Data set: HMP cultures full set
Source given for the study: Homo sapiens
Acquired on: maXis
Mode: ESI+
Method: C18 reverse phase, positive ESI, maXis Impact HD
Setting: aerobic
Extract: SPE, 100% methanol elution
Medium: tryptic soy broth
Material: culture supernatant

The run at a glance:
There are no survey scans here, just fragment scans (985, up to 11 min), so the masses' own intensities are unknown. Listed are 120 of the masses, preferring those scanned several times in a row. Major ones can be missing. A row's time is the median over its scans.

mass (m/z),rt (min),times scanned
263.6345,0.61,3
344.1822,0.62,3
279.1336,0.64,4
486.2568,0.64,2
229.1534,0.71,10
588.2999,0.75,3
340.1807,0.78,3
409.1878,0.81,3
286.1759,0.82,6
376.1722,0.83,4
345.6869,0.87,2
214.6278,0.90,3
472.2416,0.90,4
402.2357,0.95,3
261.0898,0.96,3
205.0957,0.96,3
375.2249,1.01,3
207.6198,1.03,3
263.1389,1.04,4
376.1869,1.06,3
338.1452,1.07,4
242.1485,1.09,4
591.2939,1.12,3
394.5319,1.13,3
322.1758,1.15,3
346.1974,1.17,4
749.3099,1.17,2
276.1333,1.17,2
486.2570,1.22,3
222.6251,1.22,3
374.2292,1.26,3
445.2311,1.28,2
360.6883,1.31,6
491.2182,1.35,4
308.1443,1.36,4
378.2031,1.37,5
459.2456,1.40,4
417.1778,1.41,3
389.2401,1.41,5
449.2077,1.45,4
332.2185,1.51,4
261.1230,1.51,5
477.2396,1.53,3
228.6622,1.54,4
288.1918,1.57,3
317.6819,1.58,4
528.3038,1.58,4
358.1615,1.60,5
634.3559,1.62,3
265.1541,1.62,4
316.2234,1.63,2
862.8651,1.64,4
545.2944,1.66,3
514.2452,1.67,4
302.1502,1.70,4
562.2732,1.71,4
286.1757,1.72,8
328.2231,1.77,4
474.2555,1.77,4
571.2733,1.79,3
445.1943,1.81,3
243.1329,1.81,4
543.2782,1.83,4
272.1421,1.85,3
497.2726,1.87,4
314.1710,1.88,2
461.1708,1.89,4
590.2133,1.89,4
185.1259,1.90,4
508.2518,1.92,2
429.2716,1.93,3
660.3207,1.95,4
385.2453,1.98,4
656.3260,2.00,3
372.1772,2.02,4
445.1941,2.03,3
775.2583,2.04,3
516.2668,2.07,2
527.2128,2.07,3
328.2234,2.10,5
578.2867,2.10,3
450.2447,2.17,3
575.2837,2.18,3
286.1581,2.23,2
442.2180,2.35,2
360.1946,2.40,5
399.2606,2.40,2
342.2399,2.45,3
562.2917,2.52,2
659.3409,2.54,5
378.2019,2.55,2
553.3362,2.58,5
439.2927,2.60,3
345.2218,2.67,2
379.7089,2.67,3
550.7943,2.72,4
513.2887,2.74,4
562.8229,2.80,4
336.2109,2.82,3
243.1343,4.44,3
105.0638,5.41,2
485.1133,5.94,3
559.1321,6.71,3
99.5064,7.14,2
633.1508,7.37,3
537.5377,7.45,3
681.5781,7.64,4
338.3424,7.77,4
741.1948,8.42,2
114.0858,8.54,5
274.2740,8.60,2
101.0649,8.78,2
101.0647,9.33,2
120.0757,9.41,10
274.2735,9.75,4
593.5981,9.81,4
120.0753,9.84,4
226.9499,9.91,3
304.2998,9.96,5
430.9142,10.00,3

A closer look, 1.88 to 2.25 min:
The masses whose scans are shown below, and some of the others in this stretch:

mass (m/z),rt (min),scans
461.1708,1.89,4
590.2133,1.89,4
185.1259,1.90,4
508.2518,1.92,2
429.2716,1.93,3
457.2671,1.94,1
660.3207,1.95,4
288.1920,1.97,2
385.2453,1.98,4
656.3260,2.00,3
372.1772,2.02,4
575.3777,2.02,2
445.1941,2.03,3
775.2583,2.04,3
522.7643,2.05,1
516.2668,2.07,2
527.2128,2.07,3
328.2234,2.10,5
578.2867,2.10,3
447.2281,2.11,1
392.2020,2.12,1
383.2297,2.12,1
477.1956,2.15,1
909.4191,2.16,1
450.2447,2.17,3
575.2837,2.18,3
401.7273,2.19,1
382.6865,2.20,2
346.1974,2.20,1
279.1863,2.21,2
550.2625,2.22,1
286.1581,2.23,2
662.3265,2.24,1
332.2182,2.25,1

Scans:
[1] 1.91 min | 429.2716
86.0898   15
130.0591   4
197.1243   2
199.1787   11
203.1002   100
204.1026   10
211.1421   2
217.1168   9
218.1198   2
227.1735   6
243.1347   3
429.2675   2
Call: Ion C20H37N4O6+, likely [M+H]+ of C20H36N4O6; structure open.

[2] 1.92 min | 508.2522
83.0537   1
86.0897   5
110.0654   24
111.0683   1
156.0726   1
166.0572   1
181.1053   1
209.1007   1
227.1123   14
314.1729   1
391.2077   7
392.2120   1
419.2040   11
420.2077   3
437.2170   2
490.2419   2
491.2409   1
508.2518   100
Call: Ion formula C22H34N7O7+; adduct and structure open. A better scan would help confirm this.

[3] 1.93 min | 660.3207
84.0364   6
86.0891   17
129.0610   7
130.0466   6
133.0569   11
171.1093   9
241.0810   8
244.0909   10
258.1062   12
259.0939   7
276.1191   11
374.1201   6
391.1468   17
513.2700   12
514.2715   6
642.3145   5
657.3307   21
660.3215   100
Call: Ion C27H46N7O12+, likely [M+H]+ of C27H45N7O12; structure open. Confidence 0.93. Class: Polypeptides.
Peak assignments: 374.1201: C14H20N3O9+ | 660.3215: C27H46N7O12+ (precursor)

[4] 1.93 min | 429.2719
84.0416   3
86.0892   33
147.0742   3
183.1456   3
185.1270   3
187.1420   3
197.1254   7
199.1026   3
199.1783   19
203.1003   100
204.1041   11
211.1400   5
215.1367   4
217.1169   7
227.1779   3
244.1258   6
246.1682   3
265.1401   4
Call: Tentative composition C20H37N4O6+. A better scan would help confirm this.

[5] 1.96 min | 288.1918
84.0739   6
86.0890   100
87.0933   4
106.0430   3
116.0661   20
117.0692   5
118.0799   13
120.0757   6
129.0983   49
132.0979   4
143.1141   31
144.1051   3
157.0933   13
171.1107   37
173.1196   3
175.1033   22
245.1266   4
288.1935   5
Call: Ion formula C13H26N3O4+; adduct and structure open. A better scan would help confirm this. Much of the strong signal is not assigned to this ion.

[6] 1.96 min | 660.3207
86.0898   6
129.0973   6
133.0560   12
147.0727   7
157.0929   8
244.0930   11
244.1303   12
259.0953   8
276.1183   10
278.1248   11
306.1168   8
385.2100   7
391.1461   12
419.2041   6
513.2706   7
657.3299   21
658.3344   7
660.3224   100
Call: Ion C27H46N7O12+, likely [M+H]+ of C27H45N7O12; structure open. Confidence 0.92. Class: Polypeptides. A better scan would help confirm this.

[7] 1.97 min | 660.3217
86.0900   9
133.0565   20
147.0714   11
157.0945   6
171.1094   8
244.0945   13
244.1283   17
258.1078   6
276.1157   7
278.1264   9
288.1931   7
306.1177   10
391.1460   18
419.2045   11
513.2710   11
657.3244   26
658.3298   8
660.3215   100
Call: Ion C27H46N7O12+, likely [M+H]+ of C27H45N7O12; structure open. Confidence 0.92. Class: Polypeptides.
Peak assignments: 276.1157: C5H18N5O8+ | 660.3215: C27H46N7O12+ (precursor)

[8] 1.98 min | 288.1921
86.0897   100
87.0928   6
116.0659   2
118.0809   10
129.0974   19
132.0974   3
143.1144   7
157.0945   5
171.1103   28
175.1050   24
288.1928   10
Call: Tentative composition C13H26N3O4+. A better scan would help confirm this. Much of the strong signal is not assigned to this ion.

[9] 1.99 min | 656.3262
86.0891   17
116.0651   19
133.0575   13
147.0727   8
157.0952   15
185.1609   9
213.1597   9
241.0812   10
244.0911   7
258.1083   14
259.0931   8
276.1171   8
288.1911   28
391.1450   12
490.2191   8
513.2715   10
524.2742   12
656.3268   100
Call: Ion C28H46N7O11+, likely [M+H]+ of C28H45N7O11; structure open. A better scan would help confirm this. Confidence 0.71.
Peak assignments: 213.1597: C11H21N2O2+ | 244.0911: C9H14N3O5+ | 276.1171: C10H18N3O6+ | 391.1450: C14H23N4O9+ | 490.2191: C24H32N3O8+ | 656.3268: C28H46N7O11+ (precursor)
Chance of each structure for C28H45N7O11 [M+H]+: 0.11 CCC(C)C(NC(=O)C(CCC(=O)O)NC(=O)C1CCCN1C(=O)C1CCCN1C(=O)C(N)CO)C(=O)NC(CC(N)=O)C(=O)O | 0.89 something else

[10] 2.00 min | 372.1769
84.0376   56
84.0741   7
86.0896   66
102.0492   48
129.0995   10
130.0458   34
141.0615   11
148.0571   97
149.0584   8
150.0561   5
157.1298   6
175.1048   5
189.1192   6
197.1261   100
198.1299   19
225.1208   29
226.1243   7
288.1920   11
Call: Tentative composition C16H26N3O7+. Much of the strong signal is not assigned to this ion.

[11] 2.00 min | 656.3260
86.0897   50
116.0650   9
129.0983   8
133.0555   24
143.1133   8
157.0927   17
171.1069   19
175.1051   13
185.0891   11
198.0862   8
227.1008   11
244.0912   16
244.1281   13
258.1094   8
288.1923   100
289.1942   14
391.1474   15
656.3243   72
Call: Ion C28H46N7O11+, likely [M+H]+ of C28H45N7O11; structure open. A better scan would help confirm this. Confidence 0.73.
Peak assignments: 185.0891: C6H11N5O2+• | 198.0862: C8H12N3O3+ | 227.1008: C10H15N2O4+ | 244.0912: C9H14N3O5+ | 656.3243: C28H46N7O11+ (precursor)
Chance of each structure for C28H45N7O11 [M+H]+: 0.13 CCC(C)C(NC(=O)C(CCC(=O)O)NC(=O)C1CCCN1C(=O)C1CCCN1C(=O)C(N)CO)C(=O)NC(CC(N)=O)C(=O)O | 0.87 something else

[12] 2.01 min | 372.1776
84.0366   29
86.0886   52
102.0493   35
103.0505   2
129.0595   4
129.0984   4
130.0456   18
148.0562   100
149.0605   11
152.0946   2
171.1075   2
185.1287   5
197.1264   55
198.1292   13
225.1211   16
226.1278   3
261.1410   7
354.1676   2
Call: Tentative composition C16H26N3O7+. Much of the strong signal is not assigned to this ion.

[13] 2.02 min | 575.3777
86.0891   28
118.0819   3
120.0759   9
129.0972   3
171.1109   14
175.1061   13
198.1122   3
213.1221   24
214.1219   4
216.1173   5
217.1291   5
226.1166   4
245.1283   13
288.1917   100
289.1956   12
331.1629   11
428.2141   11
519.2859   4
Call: Tentative composition C26H51N6O8+. A better scan would help confirm this. Confidence 0.86.
Peak assignments: 120.0759: C3H10N3O2+ | 213.1221: C10H17N2O3+ | 217.1291: C8H17N4O3+ | 245.1283: C14H17N2O2+ | 288.1917: C13H26N3O4+ | 331.1629: C15H25NO7+• | 428.2141: C20H32N2O8+•

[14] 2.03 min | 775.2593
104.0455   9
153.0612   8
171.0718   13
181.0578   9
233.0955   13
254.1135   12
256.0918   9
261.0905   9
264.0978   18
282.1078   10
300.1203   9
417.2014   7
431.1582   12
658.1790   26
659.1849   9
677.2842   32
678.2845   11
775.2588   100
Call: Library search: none. Formula: undetermined. Mass differences fit H3PO4 to 677.2842.

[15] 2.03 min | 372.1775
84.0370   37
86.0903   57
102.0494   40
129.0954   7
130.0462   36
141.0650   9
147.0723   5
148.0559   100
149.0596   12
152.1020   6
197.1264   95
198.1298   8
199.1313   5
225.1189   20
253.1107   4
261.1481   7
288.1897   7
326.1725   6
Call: Tentative composition C16H26N3O7+. Much of the strong signal is not assigned to this ion.

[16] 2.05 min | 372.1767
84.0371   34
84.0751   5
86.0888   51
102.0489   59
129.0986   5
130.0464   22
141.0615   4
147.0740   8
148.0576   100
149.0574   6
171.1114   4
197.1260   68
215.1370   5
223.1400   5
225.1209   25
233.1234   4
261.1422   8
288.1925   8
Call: Tentative composition C16H26N3O7+. Much of the strong signal is not assigned to this ion.

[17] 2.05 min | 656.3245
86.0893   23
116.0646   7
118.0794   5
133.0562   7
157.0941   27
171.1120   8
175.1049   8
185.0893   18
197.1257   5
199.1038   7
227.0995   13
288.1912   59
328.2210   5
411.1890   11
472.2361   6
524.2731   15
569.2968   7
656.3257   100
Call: Ion C28H46N7O11+, likely [M+H]+ of C28H45N7O11; structure open. A better scan would help confirm this. Confidence 0.73.
Peak assignments: 171.1120: C8H15N2O2+ | 185.0893: C6H11N5O2+• | 199.1038: C4H15N4O5+ | 411.1890: C18H27N4O7+ | 656.3257: C28H46N7O11+ (precursor)
Chance of each structure for C28H45N7O11 [M+H]+: 0.13 CCC(C)C(NC(=O)C(CCC(=O)O)NC(=O)C1CCCN1C(=O)C1CCCN1C(=O)C(N)CO)C(=O)NC(CC(N)=O)C(=O)O | 0.87 something else

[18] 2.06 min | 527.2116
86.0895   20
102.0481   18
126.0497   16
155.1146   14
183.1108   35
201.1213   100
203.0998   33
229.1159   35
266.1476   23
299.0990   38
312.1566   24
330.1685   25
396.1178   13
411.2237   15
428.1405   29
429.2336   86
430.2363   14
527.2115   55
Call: Ion C19H36N4O11P+, likely [M+H]+ of C19H35N4O11P; structure open. A better scan would help confirm this. Confidence 0.88.
Peak assignments: 201.1213: C9H17N2O3+ | 229.1159: C10H17N2O4+ | 266.1476: C13H20N3O3+ | 330.1685: C12H29NO7P+ | 428.1405: C14H27N3O10P+ loss of C5H9NO | 429.2336: C19H33N4O7+ loss of H3PO4 | 527.2115: C19H36N4O11P+ (precursor)

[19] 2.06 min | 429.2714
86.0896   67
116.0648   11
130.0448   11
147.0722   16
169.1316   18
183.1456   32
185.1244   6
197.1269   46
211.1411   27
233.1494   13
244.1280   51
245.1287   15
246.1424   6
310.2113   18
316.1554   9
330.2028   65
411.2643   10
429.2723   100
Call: Ion formula C20H37N4O6+; adduct and structure open. Confidence 0.94. Class: Polypeptides.
Peak assignments: 197.1269: C10H17N2O2+ | 211.1411: C6H19N4O4+ | 233.1494: C10H21N2O4+ | 244.1280: C10H18N3O4+ | 246.1424: C10H20N3O4+ | 310.2113: C16H28N3O3+ | 429.2723: C20H37N4O6+ (precursor)

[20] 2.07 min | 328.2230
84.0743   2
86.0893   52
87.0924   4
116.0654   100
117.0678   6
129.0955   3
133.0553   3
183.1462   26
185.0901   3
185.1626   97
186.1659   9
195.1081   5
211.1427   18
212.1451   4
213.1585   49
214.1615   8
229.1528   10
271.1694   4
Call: Ion formula C16H30N3O4+; adduct and structure open. A better scan would help confirm this.

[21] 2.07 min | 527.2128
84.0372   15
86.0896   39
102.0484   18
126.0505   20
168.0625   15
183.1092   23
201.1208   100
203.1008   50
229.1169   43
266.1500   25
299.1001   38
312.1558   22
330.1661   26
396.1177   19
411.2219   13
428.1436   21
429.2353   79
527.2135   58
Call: Tentative composition C19H36N4O11P+. A better scan would help confirm this. Confidence 0.73.
Peak assignments: 183.1092: C4H15N4O4+ | 203.1008: C8H15N2O4+ | 229.1169: C10H17N2O4+ | 428.1436: C14H27N3O10P+ loss of C5H9NO | 429.2353: C19H33N4O7+ loss of H3PO4 | 527.2135: C19H36N4O11P+ (precursor)

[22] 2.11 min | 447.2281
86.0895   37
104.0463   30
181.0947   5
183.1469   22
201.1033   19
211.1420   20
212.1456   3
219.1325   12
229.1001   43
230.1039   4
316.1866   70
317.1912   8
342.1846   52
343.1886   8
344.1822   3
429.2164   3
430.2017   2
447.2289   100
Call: Tentative composition C19H35N4O6S+. Confidence 0.59.
Peak assignments: 211.1420: C11H19N2O2+ | 219.1325: C9H19N2O4+ | 316.1866: C14H26N3O5+ | 342.1846: C16H28N3O3S+ | 429.2164: C19H33N4O5S+ loss of H2O | 447.2289: C19H35N4O6S+ (precursor)

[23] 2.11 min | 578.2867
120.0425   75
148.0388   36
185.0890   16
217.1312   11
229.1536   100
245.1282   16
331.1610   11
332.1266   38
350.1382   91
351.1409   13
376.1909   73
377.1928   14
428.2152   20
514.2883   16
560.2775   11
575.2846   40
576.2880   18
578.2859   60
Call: Ion C24H44N5O9S+, likely [M+H]+ of C24H43N5O9S; structure open. Confidence 0.81.
Peak assignments: 148.0388: C8H6NO2+ | 185.0890: C6H11N5O2+• | 229.1536: C11H21N2O3+ | 245.1282: C14H17N2O2+ | 332.1266: C13H22N3O5S+ | 350.1382: C13H24N3O6S+ | 560.2775: C24H42N5O8S+ loss of H2O | 578.2859: C24H44N5O9S+ (precursor)
Chance of each structure for C24H43N5O9S [M+H]+: 0.07 CC(C)CC(NC(=O)C1CCCN1C(=O)C(CCS(C)=O)NC(=O)C(NC(=O)C(N)C(C)O)C(C)O)C(=O)O (in silico) | 0.03 CCC(C)C(NC(=O)C1CCCN1C(=O)C(CCS(C)=O)NC(=O)C(NC(=O)C(N)C(C)O)C(C)O)C(=O)O (in silico) | 0.90 something else

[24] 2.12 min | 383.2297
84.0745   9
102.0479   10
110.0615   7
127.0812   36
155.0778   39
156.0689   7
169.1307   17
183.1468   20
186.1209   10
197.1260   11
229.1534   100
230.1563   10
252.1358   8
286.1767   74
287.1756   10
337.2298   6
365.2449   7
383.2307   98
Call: Ion C18H31N4O5+, likely [M+H]+ of C18H30N4O5; structure open. Confidence 0.92. Class: Polypeptides. A better scan would help confirm this.
Peak assignments: 229.1534: C11H21N2O3+ | 287.1756: C17H23N2O2+ | 383.2307: C18H31N4O5+ (precursor)
Chance of each structure for C18H30N4O5 [M+H]+: 0.08 CCC(C)C(NC(=O)C1CCCN1C(=O)CNC(=O)C1CCCN1)C(=O)O (in silico) | 0.08 CC(C)CC(NC(=O)C1CCCN1C(=O)CNC(=O)C1CCCN1)C(=O)O (in silico) | 0.84 something else

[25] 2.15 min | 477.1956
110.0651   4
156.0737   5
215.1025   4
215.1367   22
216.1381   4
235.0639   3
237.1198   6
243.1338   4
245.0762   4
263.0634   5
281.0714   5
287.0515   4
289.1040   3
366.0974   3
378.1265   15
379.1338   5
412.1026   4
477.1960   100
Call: Ion C20H30N4NaO8+, likely [M+Na]+ of C20H30N4O8; structure open. Another ion of the same compound would help confirm this. Confidence 0.81.
Peak assignments: 156.0737: C4H11N3NaO2+ | 235.0639: C4H12N4NaO6+ | 477.1960: C20H30N4NaO8+ (precursor)

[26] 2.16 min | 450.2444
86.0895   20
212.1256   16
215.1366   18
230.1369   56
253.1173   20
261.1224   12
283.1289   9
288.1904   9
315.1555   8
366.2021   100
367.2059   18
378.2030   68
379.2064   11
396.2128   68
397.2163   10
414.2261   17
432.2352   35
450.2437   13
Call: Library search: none. Formula: undetermined. Mass differences fit H2O to 432.2352, 3 H2O to 396.2128.

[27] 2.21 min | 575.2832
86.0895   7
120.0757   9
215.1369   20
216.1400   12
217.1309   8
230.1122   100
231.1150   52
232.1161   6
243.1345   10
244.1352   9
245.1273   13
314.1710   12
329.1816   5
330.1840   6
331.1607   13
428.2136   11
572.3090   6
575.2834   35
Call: Ion C27H39N6O8+, likely [M+H]+ of C27H38N6O8; structure open. Confidence 0.84. Class: Polypeptides. A better scan would help confirm this.
Peak assignments: 120.0757: C3H10N3O2+ | 230.1122: C9H16N3O4+ | 231.1150: C18H15+ | 245.1273: C14H17N2O2+ | 314.1710: C14H24N3O5+ | 329.1816: C14H25N4O5+ | 331.1607: C13H23N4O6+ | 575.2834: C27H39N6O8+ (precursor)
Chance of each structure for C27H38N6O8 [M+H]+: 0.46 NC(=O)CCC(NC(=O)C1CCCN1C(=O)C1CCCN1C(=O)C(N)Cc1ccccc1)C(=O)NC(CO)C(=O)O | 0.54 something else

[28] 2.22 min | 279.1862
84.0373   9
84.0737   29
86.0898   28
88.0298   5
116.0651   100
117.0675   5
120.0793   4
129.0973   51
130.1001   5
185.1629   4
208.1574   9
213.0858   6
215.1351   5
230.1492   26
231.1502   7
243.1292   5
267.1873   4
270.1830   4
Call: Tentative composition C19H23N2+. A better scan would help confirm this. Much of the strong signal is not assigned to this ion.

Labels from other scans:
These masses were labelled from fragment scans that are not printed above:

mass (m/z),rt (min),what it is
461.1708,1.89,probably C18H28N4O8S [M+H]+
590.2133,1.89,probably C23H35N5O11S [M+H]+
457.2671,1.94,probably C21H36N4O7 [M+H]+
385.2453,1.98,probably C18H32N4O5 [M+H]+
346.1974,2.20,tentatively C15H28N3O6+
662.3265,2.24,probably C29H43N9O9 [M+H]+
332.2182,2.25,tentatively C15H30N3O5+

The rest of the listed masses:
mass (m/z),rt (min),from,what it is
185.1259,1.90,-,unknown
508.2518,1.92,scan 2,probably C22H34N7O7+
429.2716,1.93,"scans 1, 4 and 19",probably C20H36N4O6 [M+H]+
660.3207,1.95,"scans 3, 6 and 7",probably C27H45N7O12 [M+H]+
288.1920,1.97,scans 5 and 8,probably C13H26N3O4+ (the spectrum may be mixed)
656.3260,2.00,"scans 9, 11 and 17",probably C28H45N7O11 [M+H]+
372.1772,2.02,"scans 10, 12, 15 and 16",tentatively C16H26N3O7+ (the spectrum may be mixed)
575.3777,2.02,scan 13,tentatively C26H51N6O8+
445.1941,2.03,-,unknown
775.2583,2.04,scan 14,unknown
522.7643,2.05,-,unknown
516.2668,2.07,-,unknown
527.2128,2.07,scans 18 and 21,probably C19H35N4O11P [M+H]+
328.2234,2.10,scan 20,probably C16H30N3O4+
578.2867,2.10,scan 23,probably C24H43N5O9S [M+H]+
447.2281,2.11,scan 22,tentatively C19H35N4O6S+
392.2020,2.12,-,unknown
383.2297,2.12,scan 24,probably C18H30N4O5 [M+H]+
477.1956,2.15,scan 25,probably C20H30N4O8 [M+Na]+
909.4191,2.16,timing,probably [2M+H]+ of the molecule that gives 477.1956 (C20H30N4O8)
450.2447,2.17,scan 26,unknown
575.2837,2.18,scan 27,probably C27H38N6O8 [M+H]+
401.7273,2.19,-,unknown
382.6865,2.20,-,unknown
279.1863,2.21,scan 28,tentatively C19H23N2+ (the spectrum may be mixed)
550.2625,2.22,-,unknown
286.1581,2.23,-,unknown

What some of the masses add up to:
- At 2.15 min, 2 masses probably come from one molecule, C20H30N4O8: 477.1956 [M+Na]+ and 909.4191 [2M+H]+.